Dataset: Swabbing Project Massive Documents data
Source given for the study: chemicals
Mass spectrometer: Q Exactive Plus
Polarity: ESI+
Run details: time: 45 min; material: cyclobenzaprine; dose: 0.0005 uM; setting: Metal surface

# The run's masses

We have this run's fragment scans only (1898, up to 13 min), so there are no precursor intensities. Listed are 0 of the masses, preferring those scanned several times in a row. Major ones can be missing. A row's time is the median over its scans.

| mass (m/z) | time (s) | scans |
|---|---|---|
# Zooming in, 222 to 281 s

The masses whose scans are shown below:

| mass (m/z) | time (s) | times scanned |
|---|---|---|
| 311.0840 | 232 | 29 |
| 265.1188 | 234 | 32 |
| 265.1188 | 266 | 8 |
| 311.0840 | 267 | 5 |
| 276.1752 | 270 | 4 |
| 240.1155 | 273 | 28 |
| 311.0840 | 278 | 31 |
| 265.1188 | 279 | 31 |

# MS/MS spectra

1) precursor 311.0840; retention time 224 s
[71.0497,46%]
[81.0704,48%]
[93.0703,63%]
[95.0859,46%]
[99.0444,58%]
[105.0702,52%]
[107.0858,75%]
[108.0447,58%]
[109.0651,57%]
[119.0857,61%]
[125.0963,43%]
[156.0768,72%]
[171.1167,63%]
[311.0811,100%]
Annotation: Likely Sulfadimethoxine, COc1cc(NS(=O)(=O)c2ccc(N)cc2)nc(OC)n1 or a close isomer (C12H14N4O4S, [M+H]+). A better scan would help confirm this. (p = 0.82).
Peak assignments:
  71.0497 C4H7O+
  81.0704 C6H9+
  93.0703 C7H9+
  95.0859 C7H11+
  99.0444 C5H7O2+
  105.0702 C8H9+
  107.0858 C8H11+
  108.0447 C6H6NO+
  109.0651 C7H9O+
  119.0857 C9H11+
  125.0963 C8H13O+
  156.0768 C6H10N3O2+
  311.0811 C12H15N4O4S+ precursor
Ranked candidates for C12H14N4O4S [M+H]+:
  Sulfadimethoxine, COc1cc(NS(=O)(=O)c2ccc(N)cc2)nc(OC)n1, p=0.35
  Sulfadoxine, COc1ncnc(NS(=O)(=O)c2ccc(N)cc2)c1OC, p=0.07
  sulphamoprine, COc1cc(OC)nc(NS(=O)(=O)c2ccc(N)cc2)n1, p=0.05
  not listed, p=0.53

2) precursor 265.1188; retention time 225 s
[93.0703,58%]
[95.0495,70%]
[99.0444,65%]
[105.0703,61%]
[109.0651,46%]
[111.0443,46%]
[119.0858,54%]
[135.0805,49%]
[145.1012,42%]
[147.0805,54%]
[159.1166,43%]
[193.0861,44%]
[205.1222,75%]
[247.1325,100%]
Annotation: Ion formula C13H17N2O4+; adduct and structure open. (p = 0.98). Class: Carboxylic acids and derivatives. A better scan would help confirm this.
Peak assignments:
  93.0703 C7H9+
  95.0495 C6H7O+
  99.0444 C5H7O2+
  105.0703 C8H9+
  109.0651 C7H9O+
  111.0443 C6H7O2+
  119.0858 C9H11+
  135.0805 C9H11O+
  145.1012 C11H13+
  147.0805 C10H11O+
  159.1166 C12H15+
  193.0861 C11H13O3+

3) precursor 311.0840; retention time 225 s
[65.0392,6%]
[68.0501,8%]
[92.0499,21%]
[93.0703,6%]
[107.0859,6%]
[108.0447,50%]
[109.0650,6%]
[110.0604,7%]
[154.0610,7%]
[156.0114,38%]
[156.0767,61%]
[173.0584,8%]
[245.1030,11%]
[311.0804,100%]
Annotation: Likely Sulfadimethoxine, COc1cc(NS(=O)(=O)c2ccc(N)cc2)nc(OC)n1 or a close isomer (C12H14N4O4S, [M+H]+). (p = 0.77).
Peak assignments:
  65.0392 C5H5+
  68.0501 C4H6N+
  92.0499 C6H6N+
  93.0703 C7H9+
  107.0859 C8H11+
  108.0447 C6H6NO+
  109.0650 C7H9O+
  110.0604 C6H8NO+
  154.0610 C6H8N3O2+
  156.0114 C6H6NO2S+
  156.0767 C6H10N3O2+
  173.0584 C9H7N3O+•
  245.1030 C12H13N4O2+
  311.0804 C12H15N4O4S+ precursor
Ranked candidates for C12H14N4O4S [M+H]+:
  Sulfadimethoxine, COc1cc(NS(=O)(=O)c2ccc(N)cc2)nc(OC)n1, p=0.37
  Sulfadoxine, COc1ncnc(NS(=O)(=O)c2ccc(N)cc2)c1OC, p=0.11
  sulphamoprine, COc1cc(OC)nc(NS(=O)(=O)c2ccc(N)cc2)n1, p=0.04
  not listed, p=0.48

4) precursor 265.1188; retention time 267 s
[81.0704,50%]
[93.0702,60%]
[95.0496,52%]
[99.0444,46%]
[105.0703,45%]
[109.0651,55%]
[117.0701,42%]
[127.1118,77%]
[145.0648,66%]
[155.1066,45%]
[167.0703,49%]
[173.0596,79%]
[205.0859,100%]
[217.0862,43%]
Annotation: Ion formula probably C13H17N2O4+. A better scan would help confirm this. (p = 0.79).
Peak assignments:
  81.0704 C6H9+
  93.0702 C7H9+
  95.0496 C6H7O+
  99.0444 C5H7O2+
  105.0703 C8H9+
  109.0651 C7H9O+
  117.0701 C9H9+
  145.0648 C10H9O+
  155.1066 C9H15O2+
  167.0703 C9H11O3+
  173.0596 C11H9O2+
  205.0859 C12H13O3+

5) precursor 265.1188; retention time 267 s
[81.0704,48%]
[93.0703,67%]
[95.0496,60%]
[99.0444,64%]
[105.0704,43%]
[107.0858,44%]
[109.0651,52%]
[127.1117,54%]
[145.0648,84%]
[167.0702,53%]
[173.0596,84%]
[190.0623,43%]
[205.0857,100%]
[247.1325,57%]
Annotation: Ion formula probably C13H17N2O4+. (p = 0.60).
Peak assignments:
  81.0704 C6H9+
  93.0703 C7H9+
  95.0496 C6H7O+
  99.0444 C5H7O2+
  105.0704 C8H9+
  107.0858 C8H11+
  109.0651 C7H9O+
  145.0648 C10H9O+
  167.0702 C9H11O3+
  173.0596 C11H9O2+
  190.0623 C11H10O3+•
  205.0857 C12H13O3+

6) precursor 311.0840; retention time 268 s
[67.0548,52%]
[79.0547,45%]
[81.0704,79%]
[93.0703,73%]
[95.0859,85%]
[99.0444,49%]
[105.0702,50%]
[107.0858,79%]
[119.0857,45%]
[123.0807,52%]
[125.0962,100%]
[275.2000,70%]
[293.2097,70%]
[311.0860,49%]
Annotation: Tentatively Sulfadimethoxine, COc1cc(NS(=O)(=O)c2ccc(N)cc2)nc(OC)n1 or a related isomer (C12H14N4O4S, [M+H]+). A better scan would help confirm this. (p = 0.52).
Peak assignments:
  67.0548 C5H7+
  79.0547 C6H7+
  81.0704 C6H9+
  93.0703 C7H9+
  95.0859 C7H11+
  99.0444 C5H7O2+
  105.0702 C8H9+
  107.0858 C8H11+
  119.0857 C9H11+
  123.0807 C8H11O+
  125.0962 C8H13O+
Ranked candidates for C12H14N4O4S [M+H]+:
  Sulfadimethoxine, COc1cc(NS(=O)(=O)c2ccc(N)cc2)nc(OC)n1, p=0.20
  Sulfadoxine, COc1ncnc(NS(=O)(=O)c2ccc(N)cc2)c1OC, p=0.06
  not listed, p=0.74

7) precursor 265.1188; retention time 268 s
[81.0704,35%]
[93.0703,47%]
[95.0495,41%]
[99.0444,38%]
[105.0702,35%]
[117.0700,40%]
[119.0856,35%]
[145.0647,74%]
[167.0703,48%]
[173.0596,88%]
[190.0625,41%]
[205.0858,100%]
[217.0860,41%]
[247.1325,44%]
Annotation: Ion formula probably C13H17N2O4+. A better scan would help confirm this. (p = 0.79).
Peak assignments:
  81.0704 C6H9+
  93.0703 C7H9+
  95.0495 C6H7O+
  99.0444 C5H7O2+
  105.0702 C8H9+
  117.0700 C9H9+
  119.0856 C9H11+
  145.0647 C10H9O+
  167.0703 C9H11O3+
  173.0596 C11H9O2+
  190.0625 C11H10O3+•
  205.0858 C12H13O3+

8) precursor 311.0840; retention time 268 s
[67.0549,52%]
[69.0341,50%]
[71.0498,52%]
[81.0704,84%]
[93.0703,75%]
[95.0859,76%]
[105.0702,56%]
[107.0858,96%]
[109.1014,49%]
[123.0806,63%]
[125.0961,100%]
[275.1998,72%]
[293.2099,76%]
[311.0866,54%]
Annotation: By mass alone: 109.1014 C8H13+, 107.0858 C8H11+, 105.0702 C8H9+, 95.0859 C7H11+, 93.0703 C7H9+, 81.0704 C6H9+, 71.0498 C4H7O+, 69.0341 C4H5O+, 67.0549 C5H7+. Tentative formulas, best first: C18H16O3P+, score 0.36; C19H16ClO2+, score 0.35.

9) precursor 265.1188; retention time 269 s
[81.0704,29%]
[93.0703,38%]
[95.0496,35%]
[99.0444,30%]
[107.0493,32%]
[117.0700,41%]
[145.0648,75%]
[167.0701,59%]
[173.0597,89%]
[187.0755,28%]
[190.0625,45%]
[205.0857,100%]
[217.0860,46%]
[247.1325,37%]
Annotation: Ion formula probably C13H17N2O4+. A better scan would help confirm this. (p = 0.79).
Peak assignments:
  81.0704 C6H9+
  93.0703 C7H9+
  95.0496 C6H7O+
  99.0444 C5H7O2+
  107.0493 C7H7O+
  117.0700 C9H9+
  145.0648 C10H9O+
  167.0701 C9H11O3+
  173.0597 C11H9O2+
  187.0755 C12H11O2+
  190.0625 C11H10O3+•
  205.0857 C12H13O3+

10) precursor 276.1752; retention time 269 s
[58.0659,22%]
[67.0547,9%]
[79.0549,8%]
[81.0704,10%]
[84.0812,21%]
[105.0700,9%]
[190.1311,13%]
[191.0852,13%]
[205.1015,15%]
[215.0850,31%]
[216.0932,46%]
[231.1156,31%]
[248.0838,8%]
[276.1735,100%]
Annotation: Likely cyclobenzaprine, CN(C)CCC=C1c2ccccc2C=Cc2ccccc21 or a close isomer (C20H21N, [M+H]+). (p = 0.72).
Peak assignments:
  58.0659 C3H8N+
  67.0547 C5H7+
  79.0549 C6H7+
  81.0704 C6H9+
  84.0812 C5H10N+
  105.0700 C8H9+
  191.0852 C15H11+
  205.1015 C16H13+
  216.0932 C17H12+•
  231.1156 C18H15+
  276.1735 C20H22N+ precursor
Ranked candidates:
  cyclobenzaprine, CN(C)CCC=C1c2ccccc2C=Cc2ccccc21 as [M+H]+, p=0.36
  CN(C)CCC=C1C=c2ccccc2=Cc2ccccc21 as [M+H]+, p=0.05
  CN(C)CCC=c1cccc2c1=Cc1ccccc1C=C2 as [M+H]+, p=0.04
  CN(C)CCCC1(O)C=c2ccccc2=Cc2ccccc21 as [M+H-H2O]+, p=0.04
  not listed, p=0.51

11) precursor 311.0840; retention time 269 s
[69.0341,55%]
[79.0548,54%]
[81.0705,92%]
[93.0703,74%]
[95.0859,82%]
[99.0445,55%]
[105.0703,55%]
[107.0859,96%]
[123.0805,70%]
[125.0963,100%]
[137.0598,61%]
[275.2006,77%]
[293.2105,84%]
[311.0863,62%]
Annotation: By mass alone: 107.0859 C8H11+, 105.0703 C8H9+, 95.0859 C7H11+, 93.0703 C7H9+, 81.0705 C6H9+, 79.0548 C6H7+, 69.0341 C4H5O+. Tentative formulas, best first: C19H16ClO2+, score 0.36; C18H16O3P+, score 0.34.

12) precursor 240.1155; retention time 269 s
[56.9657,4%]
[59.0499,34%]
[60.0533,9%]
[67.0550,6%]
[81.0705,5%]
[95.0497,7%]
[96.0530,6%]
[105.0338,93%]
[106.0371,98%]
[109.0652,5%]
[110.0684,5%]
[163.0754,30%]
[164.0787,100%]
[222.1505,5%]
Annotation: By mass alone: 95.0497 C6H7O+, 67.0550 C5H7+, 59.0499 C3H7O+.

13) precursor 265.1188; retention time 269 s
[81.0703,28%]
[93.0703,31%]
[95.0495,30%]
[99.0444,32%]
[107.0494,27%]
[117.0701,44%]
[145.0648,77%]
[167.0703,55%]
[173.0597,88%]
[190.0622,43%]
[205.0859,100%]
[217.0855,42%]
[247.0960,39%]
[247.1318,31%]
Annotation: Ion formula probably C13H17N2O4+. A better scan would help confirm this. (p = 0.81).
Peak assignments:
  81.0703 C6H9+
  93.0703 C7H9+
  95.0495 C6H7O+
  99.0444 C5H7O2+
  107.0494 C7H7O+
  117.0701 C9H9+
  145.0648 C10H9O+
  167.0703 C9H11O3+
  173.0597 C11H9O2+
  190.0622 C11H10O3+•
  205.0859 C12H13O3+

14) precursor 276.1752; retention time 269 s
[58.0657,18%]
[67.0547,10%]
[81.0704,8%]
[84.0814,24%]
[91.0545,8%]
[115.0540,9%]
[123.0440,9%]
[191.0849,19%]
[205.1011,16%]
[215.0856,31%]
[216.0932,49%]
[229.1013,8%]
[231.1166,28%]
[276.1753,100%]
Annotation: Tentatively cyclobenzaprine, CN(C)CCC=C1c2ccccc2C=Cc2ccccc21 (C20H21N, [M+H]+). (p = 0.64). Class: Dibenzocycloheptenes.
Peak assignments:
  58.0657 C3H8N+
  67.0547 C5H7+
  81.0704 C6H9+
  84.0814 C5H10N+
  91.0545 C7H7+
  115.0540 C9H7+
  191.0849 C15H11+
  205.1011 C16H13+
  216.0932 C17H12+•
  231.1166 C18H15+
  276.1753 C20H22N+ precursor
Ranked candidates for C20H21N [M+H]+:
  cyclobenzaprine, CN(C)CCC=C1c2ccccc2C=Cc2ccccc21, p=0.64
  not listed, p=0.36

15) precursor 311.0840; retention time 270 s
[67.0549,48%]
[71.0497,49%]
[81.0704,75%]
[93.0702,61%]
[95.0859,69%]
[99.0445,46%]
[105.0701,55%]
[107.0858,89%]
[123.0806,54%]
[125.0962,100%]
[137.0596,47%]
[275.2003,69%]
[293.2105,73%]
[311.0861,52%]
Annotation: By mass alone: 107.0858 C8H11+, 105.0701 C8H9+, 95.0859 C7H11+, 93.0702 C7H9+, 81.0704 C6H9+, 71.0497 C4H7O+, 67.0549 C5H7+. Tentative formulas, best first: C19H16ClO2+, score 0.36; C18H16O3P+, score 0.31.

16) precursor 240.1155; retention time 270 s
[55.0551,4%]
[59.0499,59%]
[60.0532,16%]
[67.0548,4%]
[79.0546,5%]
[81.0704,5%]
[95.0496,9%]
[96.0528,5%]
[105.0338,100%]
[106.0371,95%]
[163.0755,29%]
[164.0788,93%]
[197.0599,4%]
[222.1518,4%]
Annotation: By mass alone: 81.0704 C6H9+, 59.0499 C3H7O+.

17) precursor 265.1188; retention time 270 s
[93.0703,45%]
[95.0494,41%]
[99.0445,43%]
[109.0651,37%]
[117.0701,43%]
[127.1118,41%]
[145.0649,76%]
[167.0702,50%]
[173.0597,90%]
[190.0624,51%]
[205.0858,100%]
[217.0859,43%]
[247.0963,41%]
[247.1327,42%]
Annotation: Ion formula probably C13H17N2O4+. (p = 0.63).
Peak assignments:
  93.0703 C7H9+
  95.0494 C6H7O+
  99.0445 C5H7O2+
  109.0651 C7H9O+
  117.0701 C9H9+
  145.0649 C10H9O+
  167.0702 C9H11O3+
  173.0597 C11H9O2+
  190.0624 C11H10O3+•
  205.0858 C12H13O3+

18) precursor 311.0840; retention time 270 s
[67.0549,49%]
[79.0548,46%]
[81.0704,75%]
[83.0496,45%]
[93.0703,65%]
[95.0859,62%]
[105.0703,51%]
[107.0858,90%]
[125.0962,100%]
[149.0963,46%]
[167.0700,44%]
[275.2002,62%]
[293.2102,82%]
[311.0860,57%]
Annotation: By mass alone: 107.0858 C8H11+, 105.0703 C8H9+, 95.0859 C7H11+, 93.0703 C7H9+, 81.0704 C6H9+, 79.0548 C6H7+, 67.0549 C5H7+.

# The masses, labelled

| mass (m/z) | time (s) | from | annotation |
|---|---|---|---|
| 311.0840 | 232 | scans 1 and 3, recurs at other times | likely Sulfadimethoxine or an isomer, C12H14N4O4S [M+H]+, often an added standard (perhaps background, or a peak's tail) |
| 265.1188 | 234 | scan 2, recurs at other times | probably C13H17N2O4+ (perhaps background, or a peak's tail) |
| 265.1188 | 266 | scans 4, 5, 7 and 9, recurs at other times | tentatively C13H17N2O4+ (perhaps background, or a peak's tail) |
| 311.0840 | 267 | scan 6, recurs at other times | tentatively Sulfadimethoxine or an isomer, C12H14N4O4S [M+H]+, often an added standard (perhaps background, or a peak's tail) |
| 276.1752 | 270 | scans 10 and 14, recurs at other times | likely cyclobenzaprine or an isomer, C20H21N [M+H]+ (perhaps background, or a peak's tail) |
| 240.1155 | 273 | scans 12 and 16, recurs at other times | unknown (perhaps background, or a peak's tail) |
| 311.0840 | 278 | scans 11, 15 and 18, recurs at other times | unknown (perhaps background, or a peak's tail) |
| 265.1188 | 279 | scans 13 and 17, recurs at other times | tentatively C13H17N2O4+ (perhaps background, or a peak's tail) |